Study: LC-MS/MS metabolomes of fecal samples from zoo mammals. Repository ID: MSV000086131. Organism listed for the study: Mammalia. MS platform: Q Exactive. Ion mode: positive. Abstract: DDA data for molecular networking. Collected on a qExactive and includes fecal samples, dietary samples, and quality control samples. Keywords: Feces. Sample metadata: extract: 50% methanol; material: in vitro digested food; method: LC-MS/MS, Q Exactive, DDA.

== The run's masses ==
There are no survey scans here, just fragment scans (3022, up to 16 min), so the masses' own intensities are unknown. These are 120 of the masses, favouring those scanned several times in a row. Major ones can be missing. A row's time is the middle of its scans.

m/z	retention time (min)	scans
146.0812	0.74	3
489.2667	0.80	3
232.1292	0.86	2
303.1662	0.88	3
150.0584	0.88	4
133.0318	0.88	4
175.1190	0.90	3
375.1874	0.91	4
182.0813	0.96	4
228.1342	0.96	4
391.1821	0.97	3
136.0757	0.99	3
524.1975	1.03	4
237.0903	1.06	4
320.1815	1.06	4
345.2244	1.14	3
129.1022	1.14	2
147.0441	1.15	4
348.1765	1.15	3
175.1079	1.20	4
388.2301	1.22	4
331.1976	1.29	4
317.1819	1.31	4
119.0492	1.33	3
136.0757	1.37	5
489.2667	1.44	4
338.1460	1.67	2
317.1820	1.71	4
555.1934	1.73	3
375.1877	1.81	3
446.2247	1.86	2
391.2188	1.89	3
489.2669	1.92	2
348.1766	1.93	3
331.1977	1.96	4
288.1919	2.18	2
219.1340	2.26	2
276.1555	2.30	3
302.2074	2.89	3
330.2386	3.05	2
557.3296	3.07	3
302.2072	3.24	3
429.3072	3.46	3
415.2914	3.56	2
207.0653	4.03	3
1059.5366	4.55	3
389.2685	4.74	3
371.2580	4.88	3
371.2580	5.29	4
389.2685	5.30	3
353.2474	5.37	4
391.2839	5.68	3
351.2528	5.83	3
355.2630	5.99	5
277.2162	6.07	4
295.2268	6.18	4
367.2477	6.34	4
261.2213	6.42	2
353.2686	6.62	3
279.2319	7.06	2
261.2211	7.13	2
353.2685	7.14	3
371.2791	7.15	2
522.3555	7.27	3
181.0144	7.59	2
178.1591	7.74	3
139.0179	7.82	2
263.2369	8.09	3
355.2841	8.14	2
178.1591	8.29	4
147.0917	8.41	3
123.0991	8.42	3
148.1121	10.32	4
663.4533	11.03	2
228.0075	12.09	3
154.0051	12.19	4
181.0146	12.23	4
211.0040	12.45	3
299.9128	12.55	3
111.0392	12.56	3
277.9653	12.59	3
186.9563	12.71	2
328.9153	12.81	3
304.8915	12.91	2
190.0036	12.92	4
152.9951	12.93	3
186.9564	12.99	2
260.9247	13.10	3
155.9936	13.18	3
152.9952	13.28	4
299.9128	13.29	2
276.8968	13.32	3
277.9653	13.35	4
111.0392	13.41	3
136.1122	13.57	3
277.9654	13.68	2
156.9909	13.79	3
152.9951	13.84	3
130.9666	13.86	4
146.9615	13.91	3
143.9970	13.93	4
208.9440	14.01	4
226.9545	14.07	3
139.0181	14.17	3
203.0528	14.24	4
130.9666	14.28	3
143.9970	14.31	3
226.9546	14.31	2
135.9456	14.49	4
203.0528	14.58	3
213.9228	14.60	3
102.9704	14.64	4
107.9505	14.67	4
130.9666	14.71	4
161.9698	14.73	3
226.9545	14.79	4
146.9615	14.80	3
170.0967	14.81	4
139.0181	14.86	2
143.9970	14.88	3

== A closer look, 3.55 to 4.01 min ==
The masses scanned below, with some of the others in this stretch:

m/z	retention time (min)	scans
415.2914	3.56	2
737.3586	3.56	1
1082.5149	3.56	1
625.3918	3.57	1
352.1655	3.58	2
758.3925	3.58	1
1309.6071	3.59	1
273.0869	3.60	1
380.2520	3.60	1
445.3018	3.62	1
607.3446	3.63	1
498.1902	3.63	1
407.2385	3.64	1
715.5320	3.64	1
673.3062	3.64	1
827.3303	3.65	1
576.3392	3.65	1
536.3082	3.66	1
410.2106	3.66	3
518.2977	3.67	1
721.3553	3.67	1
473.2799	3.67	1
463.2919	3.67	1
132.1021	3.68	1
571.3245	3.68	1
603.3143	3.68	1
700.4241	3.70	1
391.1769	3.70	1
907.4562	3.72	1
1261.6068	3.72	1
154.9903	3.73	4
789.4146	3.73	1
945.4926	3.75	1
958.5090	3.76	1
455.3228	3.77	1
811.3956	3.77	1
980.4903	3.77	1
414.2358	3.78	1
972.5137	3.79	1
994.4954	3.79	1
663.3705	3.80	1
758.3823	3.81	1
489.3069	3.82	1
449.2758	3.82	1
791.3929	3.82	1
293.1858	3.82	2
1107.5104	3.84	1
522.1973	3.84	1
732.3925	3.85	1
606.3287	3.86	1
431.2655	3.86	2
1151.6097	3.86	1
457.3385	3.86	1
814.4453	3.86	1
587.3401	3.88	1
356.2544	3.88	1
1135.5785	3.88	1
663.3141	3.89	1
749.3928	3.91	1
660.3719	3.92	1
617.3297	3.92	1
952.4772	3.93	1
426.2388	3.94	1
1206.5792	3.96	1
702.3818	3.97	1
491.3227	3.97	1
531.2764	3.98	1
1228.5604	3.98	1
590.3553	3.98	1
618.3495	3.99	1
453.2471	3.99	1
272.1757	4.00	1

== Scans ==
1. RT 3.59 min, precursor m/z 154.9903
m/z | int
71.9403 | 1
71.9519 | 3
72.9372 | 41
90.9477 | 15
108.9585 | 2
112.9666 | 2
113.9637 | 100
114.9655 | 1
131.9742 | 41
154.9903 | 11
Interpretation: Likely inorganic or metal-containing ion.

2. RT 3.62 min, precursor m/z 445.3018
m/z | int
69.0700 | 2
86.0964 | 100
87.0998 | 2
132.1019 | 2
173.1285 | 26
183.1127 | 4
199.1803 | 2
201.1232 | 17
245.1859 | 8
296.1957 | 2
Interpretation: C21H41N4O6+; most likely C21H40N4O6 as [M+H]+. No structure assigned.
Peak formulas, by exact mass:
- 86.0964 = C5H12N+
- 173.1285 = C8H17N2O2+
- 183.1127 = C9H15N2O2+
- 201.1232 = C9H17N2O3+
- 245.1859 = C12H25N2O3+

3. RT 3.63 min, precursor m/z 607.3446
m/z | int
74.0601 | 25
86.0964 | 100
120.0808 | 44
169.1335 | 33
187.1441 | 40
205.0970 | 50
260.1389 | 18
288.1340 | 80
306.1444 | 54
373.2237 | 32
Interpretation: C29H47N6O8+; most likely C29H46N6O8 as [M+H]+. No structure assigned. Likely class: Polypeptides.
Peak formulas, by exact mass:
- 74.0601 = C3H8NO+
- 86.0964 = C5H12N+
- 120.0808 = C8H10N+
- 169.1335 = C9H17N2O+
- 187.1441 = C9H19N2O2+
- 205.0970 = C11H13N2O2+
- 260.1389 = C14H18N3O2+
- 288.1340 = C15H18N3O3+
- 306.1444 = C15H20N3O4+
- 373.2237 = C20H29N4O3+

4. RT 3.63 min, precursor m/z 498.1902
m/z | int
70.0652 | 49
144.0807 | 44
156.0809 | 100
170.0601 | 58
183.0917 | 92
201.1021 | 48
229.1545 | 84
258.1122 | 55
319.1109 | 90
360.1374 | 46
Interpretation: By mass alone: 156.0809 C11H10N+, 144.0807 C10H10N+, 70.0652 C4H8N+. Often a marker: 70.0652 (proline immonium); isomers are possible. Candidate ion formulas, none certain: C22H32N3O8S+ 0.46. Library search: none.

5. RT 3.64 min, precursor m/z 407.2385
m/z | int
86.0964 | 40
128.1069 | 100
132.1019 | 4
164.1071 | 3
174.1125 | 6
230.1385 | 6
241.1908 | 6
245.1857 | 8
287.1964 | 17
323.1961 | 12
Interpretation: Candidate ion formulas, none certain: C18H35N2O8+ 0.72. Under C18H35N2O8+: assigned ions: 323.1961 C17H27N2O4+, 287.1964 C14H27N2O4+, 245.1857 C12H25N2O3+, 241.1908 C13H25N2O2+, 230.1385 C11H20NO4+, 174.1125 C8H16NO3+, 132.1019 C6H14NO2+, 128.1069 C7H14NO+, 86.0964 C5H12N+. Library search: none.

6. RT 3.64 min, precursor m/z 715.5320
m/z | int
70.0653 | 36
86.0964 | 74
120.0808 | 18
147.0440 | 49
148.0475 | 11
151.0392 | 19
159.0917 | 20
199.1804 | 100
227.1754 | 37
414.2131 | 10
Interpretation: Best ion formula, uncertain: C36H71N6O8+.
Peak formulas, by exact mass:
- 70.0653 = C4H8N+
- 86.0964 = C5H12N+
- 120.0808 = C8H10N+
- 147.0440 = C9H7O2+
- 151.0392 = C8H7O3+
- 159.0917 = C10H11N2+
- 199.1804 = C11H23N2O+
- 227.1754 = C12H23N2O2+
- 414.2131 = C20H32NO8+

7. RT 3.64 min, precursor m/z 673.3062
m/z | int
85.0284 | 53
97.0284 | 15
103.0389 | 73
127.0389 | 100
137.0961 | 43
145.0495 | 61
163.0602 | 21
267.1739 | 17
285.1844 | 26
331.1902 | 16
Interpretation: By mass alone: 163.0602 C6H11O5+, 145.0495 C6H9O4+, 137.0961 C9H13O+, 127.0389 C6H7O3+, 103.0389 C4H7O3+, 97.0284 C5H5O2+, 85.0284 C4H5O2+. Often a marker: 163.0602 (hexose oxonium); isomers are possible. No confident formula. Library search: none.

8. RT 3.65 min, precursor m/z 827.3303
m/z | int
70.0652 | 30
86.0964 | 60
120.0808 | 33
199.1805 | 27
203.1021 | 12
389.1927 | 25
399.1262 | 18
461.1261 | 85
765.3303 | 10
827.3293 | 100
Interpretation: By mass alone: 120.0808 C8H10N+, 86.0964 C5H12N+, 70.0652 C4H8N+. Often a marker: 120.0808 (phenylalanine immonium), 86.0964 (leucine or isoleucine immonium), 70.0652 (proline immonium); isomers are possible. No confident formula. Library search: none.

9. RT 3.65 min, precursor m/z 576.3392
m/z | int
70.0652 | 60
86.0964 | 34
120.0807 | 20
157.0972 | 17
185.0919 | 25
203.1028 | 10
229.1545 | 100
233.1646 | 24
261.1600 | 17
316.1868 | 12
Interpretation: Tentatively CCC(C)C(NC(=O)C(CO)NC(=O)C1CCCN1C(=O)C(CC(C)C)NC(=O)C(N)Cc1ccccc1)C(=O)O or a related isomer (C29H45N5O7, [M+H]+). Likely class: Polypeptides.
Peak formulas, by exact mass:
- 70.0652 = C4H8N+
- 86.0964 = C5H12N+
- 120.0807 = C8H10N+
- 157.0972 = C7H13N2O2+
- 185.0919 = C8H13N2O3+
- 203.1028 = C8H15N2O4+
- 229.1545 = C11H21N2O3+
- 233.1646 = C14H21N2O+
- 261.1600 = C15H21N2O2+
- 316.1868 = C14H26N3O5+

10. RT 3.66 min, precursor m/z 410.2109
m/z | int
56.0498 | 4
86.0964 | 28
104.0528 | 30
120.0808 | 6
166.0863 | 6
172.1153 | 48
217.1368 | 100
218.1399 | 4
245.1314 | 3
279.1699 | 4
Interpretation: C20H32N3O4S+; most likely C20H31N3O4S as [M+H]+. No structure assigned. Likely class: Polypeptides.
Possible structures for C20H31N3O4S [M+H]+ (probability):
- Met-Ile-Phe, CCC(C)C(NC(=O)C(N)CCSC)C(=O)NC(Cc1ccccc1)C(=O)O: 0.45
- Met-Leu-Phe acetate salt, CSCCC(N)C(=O)NC(CC(C)C)C(=O)NC(Cc1ccccc1)C(=O)O: 0.20
- none of these: 0.35
Peak formulas, by exact mass:
- 56.0498 = C3H6N+
- 86.0964 = C5H12N+
- 104.0528 = C4H10NS+
- 120.0808 = C8H10N+
- 166.0863 = C9H12NO2+
- 172.1153 = C9H18NS+
- 217.1368 = C10H21N2OS+ loss of C10H11NO3
- 279.1699 = C15H23N2O3+ loss of C5H9NOS

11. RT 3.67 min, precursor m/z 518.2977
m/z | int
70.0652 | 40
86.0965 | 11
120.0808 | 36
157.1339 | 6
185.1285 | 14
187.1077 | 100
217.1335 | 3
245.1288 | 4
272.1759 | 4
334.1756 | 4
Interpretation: By mass alone: 157.1339 C8H17N2O+, 120.0808 C8H10N+, 86.0965 C5H12N+, 70.0652 C4H8N+. Often a marker: 120.0808 (phenylalanine immonium), 70.0652 (proline immonium); isomers are possible. Candidate ion formulas, none certain: C26H40N5O6+ 0.21. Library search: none.

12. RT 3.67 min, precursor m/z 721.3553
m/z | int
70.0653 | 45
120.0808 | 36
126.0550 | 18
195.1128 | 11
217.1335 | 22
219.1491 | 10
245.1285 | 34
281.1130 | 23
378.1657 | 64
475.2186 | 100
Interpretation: By mass alone: 126.0550 C6H8NO2+, 120.0808 C8H10N+, 70.0653 C4H8N+. Often a marker: 120.0808 (phenylalanine immonium), 70.0653 (proline immonium); isomers are possible. No confident formula. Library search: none.

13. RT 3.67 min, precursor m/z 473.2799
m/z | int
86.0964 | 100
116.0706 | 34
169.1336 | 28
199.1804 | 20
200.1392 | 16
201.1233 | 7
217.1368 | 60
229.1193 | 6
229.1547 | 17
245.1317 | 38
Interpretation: Best ion formula, uncertain: C22H41N4O5S+.
Peak formulas, by exact mass:
- 86.0964 = C5H12N+
- 116.0706 = C5H10NO2+
- 169.1336 = C9H17N2O+
- 199.1804 = C11H23N2O+
- 200.1392 = C9H18N3O2+
- 201.1233 = C9H17N2O3+
- 217.1368 = C10H21N2OS+
- 229.1547 = C11H21N2O3+

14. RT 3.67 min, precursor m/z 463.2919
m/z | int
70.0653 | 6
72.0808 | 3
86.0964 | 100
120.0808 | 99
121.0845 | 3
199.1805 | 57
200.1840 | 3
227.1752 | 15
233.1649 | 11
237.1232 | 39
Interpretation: Composition C24H39N4O5+; not identified further. Likely class: Polypeptides.
Peak formulas, by exact mass:
- 70.0653 = C4H8N+
- 86.0964 = C5H12N+
- 120.0808 = C8H10N+
- 199.1805 = C11H23N2O+
- 227.1752 = C12H23N2O2+
- 233.1649 = C14H21N2O+
- 237.1232 = C12H17N2O3+

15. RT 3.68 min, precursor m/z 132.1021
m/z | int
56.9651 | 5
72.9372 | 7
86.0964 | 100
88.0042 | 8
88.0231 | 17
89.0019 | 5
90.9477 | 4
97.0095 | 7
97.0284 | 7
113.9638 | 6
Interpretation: C6H14NO2+; most likely C6H13NO2 as [M+H]+. No structure assigned.
Possible structures for C6H13NO2 [M+H]+ (probability):
- Leucine, CC(C)CC(N)C(=O)O: 0.49
- Isoleucine, CCC(C)C(N)C(=O)O: 0.08
- Norleucine, CCCCC(N)C(=O)O: 0.03
- none of these: 0.40
Peak formulas, by exact mass:
- 86.0964 = C5H12N+ loss of CH2O2

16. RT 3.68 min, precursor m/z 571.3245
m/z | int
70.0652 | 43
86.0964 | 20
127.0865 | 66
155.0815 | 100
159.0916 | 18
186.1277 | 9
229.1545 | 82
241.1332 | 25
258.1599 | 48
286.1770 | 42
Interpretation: By mass alone: 159.0916 C10H11N2+, 155.0815 C7H11N2O2+, 127.0865 C6H11N2O+, 86.0964 C5H12N+, 70.0652 C4H8N+. Often a marker: 159.0916 (tryptophan immonium), 86.0964 (leucine or isoleucine immonium), 70.0652 (proline immonium); isomers are possible. No confident formula. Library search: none.

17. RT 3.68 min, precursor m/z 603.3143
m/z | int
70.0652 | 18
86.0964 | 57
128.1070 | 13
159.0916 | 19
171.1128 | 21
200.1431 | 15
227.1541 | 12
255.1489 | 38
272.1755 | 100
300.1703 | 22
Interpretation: C29H43N6O8+; most likely C29H42N6O8 as [M+H]+. No structure assigned.
Peak formulas, by exact mass:
- 70.0652 = C4H8N+
- 86.0964 = C5H12N+
- 128.1070 = C7H14NO+
- 159.0916 = C10H11N2+
- 171.1128 = C8H15N2O2+
- 200.1431 = C14H18N+
- 227.1541 = C15H19N2+
- 255.1489 = C16H19N2O+
- 272.1755 = C16H22N3O+
- 300.1703 = C17H22N3O2+

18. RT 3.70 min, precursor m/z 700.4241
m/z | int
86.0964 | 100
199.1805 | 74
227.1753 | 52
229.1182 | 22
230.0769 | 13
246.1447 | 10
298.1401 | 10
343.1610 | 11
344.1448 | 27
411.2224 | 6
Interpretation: Best ion formula, uncertain: C32H58N7O10+.
Peak formulas, by exact mass:
- 86.0964 = C5H12N+
- 199.1805 = C11H23N2O+
- 227.1753 = C12H23N2O2+
- 229.1182 = C10H17N2O4+
- 230.0769 = C8H12N3O5+
- 246.1447 = C10H20N3O4+
- 344.1448 = C14H22N3O7+

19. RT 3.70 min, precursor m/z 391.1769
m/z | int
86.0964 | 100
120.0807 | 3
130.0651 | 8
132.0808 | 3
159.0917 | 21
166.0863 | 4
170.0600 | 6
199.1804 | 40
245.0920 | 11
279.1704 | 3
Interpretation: Tentatively H-trp-trp-oh, NC(Cc1c[nH]c2ccccc12)C(=O)NC(Cc1c[nH]c2ccccc12)C(=O)O or a related isomer (C22H22N4O3, [M+H]+).
Peak formulas, by exact mass:
- 86.0964 = C5H12N+
- 130.0651 = C9H8N+
- 159.0917 = C10H11N2+
- 170.0600 = C11H8NO+
- 245.0920 = C13H13N2O3+ loss of C9H10N2

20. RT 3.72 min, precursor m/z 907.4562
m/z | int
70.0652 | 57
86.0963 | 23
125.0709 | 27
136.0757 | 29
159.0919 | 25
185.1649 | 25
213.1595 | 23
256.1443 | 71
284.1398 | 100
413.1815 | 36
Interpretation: C45H63N8O12+; most likely C45H62N8O12 as [M+H]+. No structure assigned.
Peak formulas, by exact mass:
- 70.0652 = C4H8N+
- 86.0963 = C5H12N+
- 125.0709 = C6H9N2O+
- 136.0757 = C8H10NO+
- 159.0919 = C10H11N2+
- 185.1649 = C10H21N2O+
- 213.1595 = C11H21N2O2+
- 256.1443 = C15H18N3O+
- 284.1398 = C16H18N3O2+

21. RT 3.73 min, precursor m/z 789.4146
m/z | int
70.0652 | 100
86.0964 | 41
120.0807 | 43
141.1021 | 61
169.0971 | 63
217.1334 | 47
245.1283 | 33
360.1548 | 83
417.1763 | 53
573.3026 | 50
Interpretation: Best ion formula, uncertain: C37H57N8O11+.
Peak formulas, by exact mass:
- 70.0652 = C4H8N+
- 86.0964 = C5H12N+
- 120.0807 = C8H10N+
- 141.1021 = C7H13N2O+
- 169.0971 = C8H13N2O2+
- 217.1334 = C13H17N2O+
- 245.1283 = C14H17N2O2+
- 360.1548 = C18H22N3O5+

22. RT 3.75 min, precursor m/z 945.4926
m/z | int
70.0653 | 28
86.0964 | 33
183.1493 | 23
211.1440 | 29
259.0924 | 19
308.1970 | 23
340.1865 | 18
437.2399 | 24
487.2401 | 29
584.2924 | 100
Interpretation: By mass alone: 86.0964 C5H12N+, 70.0653 C4H8N+. Often a marker: 86.0964 (leucine or isoleucine immonium), 70.0653 (proline immonium); isomers are possible. No confident formula. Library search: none.

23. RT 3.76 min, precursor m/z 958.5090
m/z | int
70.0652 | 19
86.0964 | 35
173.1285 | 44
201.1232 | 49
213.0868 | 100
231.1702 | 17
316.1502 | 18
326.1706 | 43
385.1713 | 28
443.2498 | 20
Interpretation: Best ion formula, uncertain: C42H72N9O16+.
Peak formulas, by exact mass:
- 70.0652 = C4H8N+
- 86.0964 = C5H12N+
- 173.1285 = C8H17N2O2+
- 201.1232 = C9H17N2O3+
- 213.0868 = C9H13N2O4+
- 231.1702 = C11H23N2O3+
- 316.1502 = C13H22N3O6+
- 326.1706 = C15H24N3O5+

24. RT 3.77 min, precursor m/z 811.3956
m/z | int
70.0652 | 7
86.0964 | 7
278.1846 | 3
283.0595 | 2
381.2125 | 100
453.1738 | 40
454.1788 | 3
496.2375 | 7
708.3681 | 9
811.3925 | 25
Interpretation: By mass alone: 86.0964 C5H12N+, 70.0652 C4H8N+. No confident formula. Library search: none.

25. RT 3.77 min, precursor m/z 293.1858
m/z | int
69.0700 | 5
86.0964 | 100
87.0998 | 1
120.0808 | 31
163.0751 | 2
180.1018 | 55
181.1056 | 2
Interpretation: Likely COC(=O)C(Cc1ccccc1)NC(=O)C(N)CC(C)C or a close isomer (C16H24N2O3, [M+H]+). Likely class: Carboxylic acids and derivatives.
Peak formulas, by exact mass:
- 69.0700 = C5H9+
- 86.0964 = C5H12N+
- 120.0808 = C8H10N+ loss of C8H15NO3
- 180.1018 = C10H14NO2+ loss of C6H11NO

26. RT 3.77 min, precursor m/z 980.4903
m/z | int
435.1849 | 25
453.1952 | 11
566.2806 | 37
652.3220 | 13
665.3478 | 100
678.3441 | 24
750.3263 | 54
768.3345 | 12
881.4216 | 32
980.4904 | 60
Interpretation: Best ion formula, uncertain: C42H71N9NaO16+.
Peak formulas, by exact mass:
- 881.4216 = C37H62N8NaO15+ loss of C5H9NO
- 980.4904 = C42H71N9NaO16+ precursor

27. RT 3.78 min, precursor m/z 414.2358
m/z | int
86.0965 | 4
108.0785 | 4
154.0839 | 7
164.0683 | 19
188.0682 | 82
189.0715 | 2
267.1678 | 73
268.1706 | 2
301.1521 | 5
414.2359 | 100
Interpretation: Tentatively Phe-Leu-Leu, CC(C)CC(NC(=O)C(CC(C)C)NC(=O)C(N)Cc1ccccc1)C(=O)O or a related isomer (C21H33N3O4, [M+Na]+). Likely class: Polypeptides. This ion alone may not settle the call.
Peak formulas, by exact mass:
- 86.0965 = C5H12N+
- 108.0785 = C5H11NNa+
- 154.0839 = C6H13NNaO2+
- 164.0683 = C7H11NNaO2+
- 188.0682 = C9H11NNaO2+
- 267.1678 = C12H24N2NaO3+ loss of C9H9NO
- 301.1521 = C15H22N2NaO3+ loss of C6H11NO
- 414.2359 = C21H33N3NaO4+ precursor

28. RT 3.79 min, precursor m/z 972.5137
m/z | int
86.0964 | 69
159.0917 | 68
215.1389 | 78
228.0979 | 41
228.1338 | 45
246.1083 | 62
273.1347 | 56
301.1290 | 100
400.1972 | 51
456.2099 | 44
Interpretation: Best ion formula, uncertain: C45H70N11O13+.
Peak formulas, by exact mass:
- 86.0964 = C5H12N+
- 159.0917 = C10H11N2+
- 215.1389 = C10H19N2O3+
- 228.0979 = C9H14N3O4+
- 228.1338 = C10H18N3O3+
- 246.1083 = C9H16N3O5+
- 273.1347 = C14H17N4O2+

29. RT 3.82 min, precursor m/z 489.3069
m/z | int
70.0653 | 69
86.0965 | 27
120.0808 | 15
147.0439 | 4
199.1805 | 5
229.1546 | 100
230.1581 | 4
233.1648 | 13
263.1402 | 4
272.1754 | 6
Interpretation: C26H41N4O5+; most likely C26H40N4O5 as [M+H]+. No structure assigned. Likely class: Polypeptides.
Peak formulas, by exact mass:
- 70.0653 = C4H8N+
- 86.0965 = C5H12N+
- 120.0808 = C8H10N+
- 199.1805 = C11H23N2O+
- 229.1546 = C11H21N2O3+
- 233.1648 = C14H21N2O+
- 272.1754 = C16H22N3O+

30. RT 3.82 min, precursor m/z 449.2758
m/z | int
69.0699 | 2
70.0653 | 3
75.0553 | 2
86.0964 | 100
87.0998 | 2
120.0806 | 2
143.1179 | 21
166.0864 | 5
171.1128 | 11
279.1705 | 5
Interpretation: Tentatively CC(C)CC(N)C(=O)NC(CC(C)C)C(=O)NCC(=O)NC(Cc1ccccc1)C(=O)O or a related isomer (C23H36N4O5, [M+H]+). Likely class: Polypeptides.
Peak formulas, by exact mass:
- 86.0964 = C5H12N+
- 143.1179 = C7H15N2O+
- 166.0864 = C9H12NO2+
- 171.1128 = C8H15N2O2+
- 279.1705 = C15H23N2O3+ loss of C8H14N2O2

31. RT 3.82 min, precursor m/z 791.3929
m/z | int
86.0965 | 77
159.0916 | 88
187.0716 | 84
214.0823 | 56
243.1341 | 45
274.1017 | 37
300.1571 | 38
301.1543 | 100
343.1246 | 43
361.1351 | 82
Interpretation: By mass alone: 159.0916 C10H11N2+, 86.0965 C5H12N+. Often a marker: 159.0916 (tryptophan immonium), 86.0965 (leucine or isoleucine immonium); isomers are possible. No confident formula. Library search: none.

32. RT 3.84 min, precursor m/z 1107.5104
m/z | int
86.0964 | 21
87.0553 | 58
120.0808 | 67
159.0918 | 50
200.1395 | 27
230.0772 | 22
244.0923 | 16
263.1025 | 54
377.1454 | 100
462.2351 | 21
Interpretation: By mass alone: 159.0918 C10H11N2+, 120.0808 C8H10N+, 87.0553 C3H7N2O+, 86.0964 C5H12N+. Often a marker: 159.0918 (tryptophan immonium), 120.0808 (phenylalanine immonium), 86.0964 (leucine or isoleucine immonium); isomers are possible. No confident formula. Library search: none.

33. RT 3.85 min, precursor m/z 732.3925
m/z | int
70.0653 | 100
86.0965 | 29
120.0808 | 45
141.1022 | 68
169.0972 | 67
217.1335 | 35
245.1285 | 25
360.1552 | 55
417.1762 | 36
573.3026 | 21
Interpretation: Tentatively CCC(C)C(NC(=O)CNC(=O)C(CC(=O)O)NC(=O)C(Cc1ccccc1)NC(=O)C1CCCN1C(=O)C(C)N)C(=O)NC(CC(C)C)C(=O)O or a related isomer (C35H53N7O10, [M+H]+). Likely class: Polypeptides.
Possible structures for C35H53N7O10 [M+H]+ (probability):
- CCC(C)C(NC(=O)CNC(=O)C(CC(=O)O)NC(=O)C(Cc1ccccc1)NC(=O)C1CCCN1C(=O)C(C)N)C(=O)NC(CC(C)C)C(=O)O: 0.23
- none of these: 0.77
Peak formulas, by exact mass:
- 70.0653 = C4H8N+
- 86.0965 = C5H12N+
- 120.0808 = C8H10N+
- 141.1022 = C7H13N2O+
- 169.0972 = C8H13N2O2+
- 217.1335 = C13H17N2O+
- 245.1285 = C14H17N2O2+
- 360.1552 = C18H22N3O5+
- 573.3026 = C28H41N6O7+ loss of C7H13NO3

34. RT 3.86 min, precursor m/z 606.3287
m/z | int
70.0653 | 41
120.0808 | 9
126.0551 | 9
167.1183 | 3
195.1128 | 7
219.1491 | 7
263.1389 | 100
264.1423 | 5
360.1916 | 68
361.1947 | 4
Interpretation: C33H44N5O6+; most likely C33H43N5O6 as [M+H]+. No structure assigned. Likely class: Polypeptides.
Possible structures for C33H43N5O6 [M+H]+ (probability):
- CC(C)C(NC(=O)C(N)Cc1ccccc1)C(=O)N1CCCC1C(=O)N1CCCC1C(=O)NC(Cc1ccccc1)C(=O)O (in silico): 0.17
- CC(C)C(N)C(=O)NC(Cc1ccccc1)C(=O)N1CCCC1C(=O)N1CCCC1C(=O)NC(Cc1ccccc1)C(=O)O (in silico): 0.03
- none of these: 0.80
Peak formulas, by exact mass:
- 70.0653 = C4H8N+
- 120.0808 = C8H10N+
- 126.0551 = C6H8NO2+
- 195.1128 = C10H15N2O2+
- 219.1491 = C13H19N2O+
- 263.1389 = C14H19N2O3+
- 360.1916 = C19H26N3O4+

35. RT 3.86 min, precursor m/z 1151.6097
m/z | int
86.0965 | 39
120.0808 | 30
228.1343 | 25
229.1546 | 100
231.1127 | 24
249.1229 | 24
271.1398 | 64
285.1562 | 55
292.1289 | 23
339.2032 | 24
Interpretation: By mass alone: 120.0808 C8H10N+, 86.0965 C5H12N+. Often a marker: 120.0808 (phenylalanine immonium), 86.0965 (leucine or isoleucine immonium); isomers are possible. No confident formula. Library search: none.

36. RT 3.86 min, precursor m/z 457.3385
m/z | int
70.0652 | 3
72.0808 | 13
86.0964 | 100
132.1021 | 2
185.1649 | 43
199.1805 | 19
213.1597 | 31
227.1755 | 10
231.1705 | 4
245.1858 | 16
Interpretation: Composition C23H45N4O5+; not identified further.
Peak formulas, by exact mass:
- 72.0808 = C4H10N+
- 86.0964 = C5H12N+
- 185.1649 = C10H21N2O+
- 199.1805 = C11H23N2O+
- 213.1597 = C11H21N2O2+
- 227.1755 = C12H23N2O2+
- 231.1705 = C11H23N2O3+
- 245.1858 = C12H25N2O3+

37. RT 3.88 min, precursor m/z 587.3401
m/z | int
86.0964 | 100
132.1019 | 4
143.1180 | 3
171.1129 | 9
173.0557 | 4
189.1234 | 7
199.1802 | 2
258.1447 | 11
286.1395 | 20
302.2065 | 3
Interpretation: Candidate ion formulas, none certain: C26H47N6O9+ 0.72. Top candidate: [M+H]+ of C26H46N6O9. Under C26H47N6O9+: fragments: 286.1395 C12H20N3O5+, 258.1447 C11H20N3O4+, 189.1234 C8H17N2O3+, 171.1129 C8H15N2O2+, 132.1019 C6H14NO2+, 86.0964 C5H12N+. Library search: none.

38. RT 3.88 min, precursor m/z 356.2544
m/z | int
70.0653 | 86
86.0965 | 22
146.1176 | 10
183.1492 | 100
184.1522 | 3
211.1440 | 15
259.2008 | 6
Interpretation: C18H34N3O4+; most likely C18H33N3O4 as [M+H]+. No structure assigned. Likely class: Carboxylic acids and derivatives.
Possible structures for C18H33N3O4 [M+H]+ (probability):
- CCC(C)C(NC(=O)C1CCCN1)C(=O)NC(CC(C)C)C(=O)OC (in silico): 0.05
- COC(=O)C(CC(C)C)NC(=O)C(CC(C)C)NC(=O)C1CCCN1 (in silico): 0.03
- CCC(C)C(NC(=O)C1CCCN1)C(=O)NC(C(=O)OC)C(C)CC (in silico): 0.03
- none of these: 0.89
Peak formulas, by exact mass:
- 70.0653 = C4H8N+
- 86.0965 = C5H12N+
- 146.1176 = C7H16NO2+
- 183.1492 = C10H19N2O+ loss of C8H15NO3
- 211.1440 = C11H19N2O2+ loss of C7H15NO2
- 259.2008 = C13H27N2O3+ loss of C5H7NO

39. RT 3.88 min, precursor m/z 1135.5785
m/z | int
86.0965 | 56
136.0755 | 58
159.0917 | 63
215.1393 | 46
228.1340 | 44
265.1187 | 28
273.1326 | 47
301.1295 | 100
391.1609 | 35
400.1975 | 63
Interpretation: By mass alone: 159.0917 C10H11N2+, 136.0755 C8H10NO+, 86.0965 C5H12N+. Often a marker: 159.0917 (tryptophan immonium), 136.0755 (tyrosine immonium), 86.0965 (leucine or isoleucine immonium); isomers are possible. No confident formula. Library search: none.

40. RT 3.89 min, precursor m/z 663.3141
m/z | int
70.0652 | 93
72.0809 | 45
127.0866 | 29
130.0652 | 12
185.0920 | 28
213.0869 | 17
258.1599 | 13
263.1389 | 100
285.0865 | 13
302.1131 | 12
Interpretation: C34H43N6O8+; most likely C34H42N6O8 as [M+H]+. No structure assigned.
Possible structures for C34H42N6O8 [M+H]+ (probability):
- CC(C)C(N)C(=O)NC(CC(=O)O)C(=O)NC(Cc1c[nH]c2ccccc12)C(=O)N1CCCC1C(=O)NC(Cc1ccccc1)C(=O)O (in silico): 0.11
- CC(C)(C)OC(=O)NC(Cc1c[nH]c2ccccc12)C(=O)N1CCCC1C(=O)NC(CC(=O)O)C(=O)NC(Cc1ccccc1)C(N)=O: 0.08
- none of these: 0.81
Peak formulas, by exact mass:
- 70.0652 = C4H8N+
- 72.0809 = C4H10N+
- 127.0866 = C6H11N2O+
- 130.0652 = C9H8N+
- 185.0920 = C8H13N2O3+
- 213.0869 = C9H13N2O4+
- 258.1599 = C15H20N3O+
- 263.1389 = C14H19N2O3+
- 285.0865 = C15H13N2O4+
- 302.1131 = C15H16N3O4+

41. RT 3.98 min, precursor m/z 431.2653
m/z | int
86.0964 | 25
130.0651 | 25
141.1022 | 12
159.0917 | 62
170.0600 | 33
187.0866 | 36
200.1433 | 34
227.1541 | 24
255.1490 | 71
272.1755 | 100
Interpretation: Tentatively CCC(C)C(NC(=O)C(N)Cc1c[nH]c2ccccc12)C(=O)NC(CC(C)C)C(=O)O or a related isomer (C23H34N4O4, [M+H]+).
Possible structures for C23H34N4O4 [M+H]+ (probability):
- CCC(C)C(NC(=O)C(N)Cc1c[nH]c2ccccc12)C(=O)NC(CC(C)C)C(=O)O: 0.13
- CCC(C)C(NC(=O)C(CC(C)C)NC(=O)C(N)Cc1c[nH]c2ccccc12)C(=O)O: 0.11
- CCC(C)C(NC(=O)C(NC(=O)C(N)Cc1c[nH]c2ccccc12)C(C)CC)C(=O)O: 0.09
- CC(C)CC(NC(=O)C(CC(C)C)NC(=O)C(N)Cc1c[nH]c2ccccc12)C(=O)O: 0.09
- none of these: 0.58
Peak formulas, by exact mass:
- 86.0964 = C5H12N+
- 130.0651 = C9H8N+
- 141.1022 = C7H13N2O+
- 159.0917 = C10H11N2+
- 170.0600 = C11H8NO+
- 187.0866 = C11H11N2O+
- 200.1433 = C14H18N+
- 227.1541 = C15H19N2+
- 255.1490 = C16H19N2O+ loss of C7H16N2O3
- 272.1755 = C16H22N3O+ loss of C7H13NO3

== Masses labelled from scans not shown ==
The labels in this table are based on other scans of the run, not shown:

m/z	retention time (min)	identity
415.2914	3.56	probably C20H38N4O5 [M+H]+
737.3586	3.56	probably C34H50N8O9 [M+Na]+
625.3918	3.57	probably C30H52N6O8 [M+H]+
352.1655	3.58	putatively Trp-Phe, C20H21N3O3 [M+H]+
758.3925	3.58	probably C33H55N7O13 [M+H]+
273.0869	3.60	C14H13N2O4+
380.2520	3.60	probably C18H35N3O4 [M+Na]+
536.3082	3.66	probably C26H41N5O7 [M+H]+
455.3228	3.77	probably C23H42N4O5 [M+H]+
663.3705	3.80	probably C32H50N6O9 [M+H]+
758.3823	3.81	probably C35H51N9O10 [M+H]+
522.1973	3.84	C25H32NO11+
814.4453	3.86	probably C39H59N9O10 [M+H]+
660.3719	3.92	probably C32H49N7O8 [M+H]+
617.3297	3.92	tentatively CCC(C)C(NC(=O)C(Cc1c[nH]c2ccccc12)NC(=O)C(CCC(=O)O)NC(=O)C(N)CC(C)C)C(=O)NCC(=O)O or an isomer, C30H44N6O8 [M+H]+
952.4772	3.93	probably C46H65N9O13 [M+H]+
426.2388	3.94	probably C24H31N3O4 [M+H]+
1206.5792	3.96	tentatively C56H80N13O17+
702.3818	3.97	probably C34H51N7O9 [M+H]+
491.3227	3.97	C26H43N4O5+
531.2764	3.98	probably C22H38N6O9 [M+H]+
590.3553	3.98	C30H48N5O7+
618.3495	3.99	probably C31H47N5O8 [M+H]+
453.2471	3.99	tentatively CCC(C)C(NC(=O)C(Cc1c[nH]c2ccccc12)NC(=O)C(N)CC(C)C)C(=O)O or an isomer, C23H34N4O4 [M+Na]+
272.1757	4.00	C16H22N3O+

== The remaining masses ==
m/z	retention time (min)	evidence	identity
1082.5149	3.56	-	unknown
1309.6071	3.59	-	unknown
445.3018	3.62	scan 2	probably C21H40N4O6 [M+H]+
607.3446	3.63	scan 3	probably C29H46N6O8 [M+H]+
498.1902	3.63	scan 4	unknown
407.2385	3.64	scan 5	unknown
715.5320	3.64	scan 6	tentatively C36H71N6O8+
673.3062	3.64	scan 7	unknown
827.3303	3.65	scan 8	unknown
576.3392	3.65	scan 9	tentatively CCC(C)C(NC(=O)C(CO)NC(=O)C1CCCN1C(=O)C(CC(C)C)NC(=O)C(N)Cc1ccccc1)C(=O)O or an isomer, C29H45N5O7 [M+H]+
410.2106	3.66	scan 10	probably C20H31N3O4S [M+H]+
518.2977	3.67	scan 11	unknown
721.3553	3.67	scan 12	unknown
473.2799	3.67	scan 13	tentatively C22H41N4O5S+
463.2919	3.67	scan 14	C24H39N4O5+
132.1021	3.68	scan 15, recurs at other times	probably C6H13NO2 [M+H]+ (perhaps background, or a peak's tail)
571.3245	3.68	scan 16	unknown
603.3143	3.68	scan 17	probably C29H42N6O8 [M+H]+
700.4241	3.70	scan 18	tentatively C32H58N7O10+
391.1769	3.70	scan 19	tentatively H-trp-trp-oh or an isomer, C22H22N4O3 [M+H]+
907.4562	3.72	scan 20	probably C45H62N8O12 [M+H]+
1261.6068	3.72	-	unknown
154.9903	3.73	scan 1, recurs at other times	probably an inorganic or metal-containing ion (perhaps background, or a peak's tail)
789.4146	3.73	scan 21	tentatively C37H57N8O11+
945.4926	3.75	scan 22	unknown
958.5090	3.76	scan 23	tentatively C42H72N9O16+
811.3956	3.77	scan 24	unknown
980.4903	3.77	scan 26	tentatively C42H71N9NaO16+
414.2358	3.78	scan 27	tentatively Phe-Leu-Leu or an isomer, C21H33N3O4 [M+Na]+
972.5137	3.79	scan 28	tentatively C45H70N11O13+
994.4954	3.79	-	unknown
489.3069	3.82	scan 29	probably C26H40N4O5 [M+H]+
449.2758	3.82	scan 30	tentatively CC(C)CC(N)C(=O)NC(CC(C)C)C(=O)NCC(=O)NC(Cc1ccccc1)C(=O)O or an isomer, C23H36N4O5 [M+H]+
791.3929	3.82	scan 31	unknown
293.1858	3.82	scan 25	likely COC(=O)C(Cc1ccccc1)NC(=O)C(N)CC(C)C or an isomer, C16H24N2O3 [M+H]+
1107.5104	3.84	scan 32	unknown
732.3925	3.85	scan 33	tentatively CCC(C)C(NC(=O)CNC(=O)C(CC(=O)O)NC(=O)C(Cc1ccccc1)NC(=O)C1CCCN1C(=O)C(C)N)C(=O)NC(CC(C)C)C(=O)O or an isomer, C35H53N7O10 [M+H]+
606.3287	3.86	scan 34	probably C33H43N5O6 [M+H]+
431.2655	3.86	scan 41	tentatively CCC(C)C(NC(=O)C(N)Cc1c[nH]c2ccccc12)C(=O)NC(CC(C)C)C(=O)O or an isomer, C23H34N4O4 [M+H]+
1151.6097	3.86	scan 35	unknown
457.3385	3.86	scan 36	C23H45N4O5+
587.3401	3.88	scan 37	unknown
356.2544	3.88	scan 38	probably C18H33N3O4 [M+H]+
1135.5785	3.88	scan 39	unknown
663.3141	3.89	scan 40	probably C34H42N6O8 [M+H]+
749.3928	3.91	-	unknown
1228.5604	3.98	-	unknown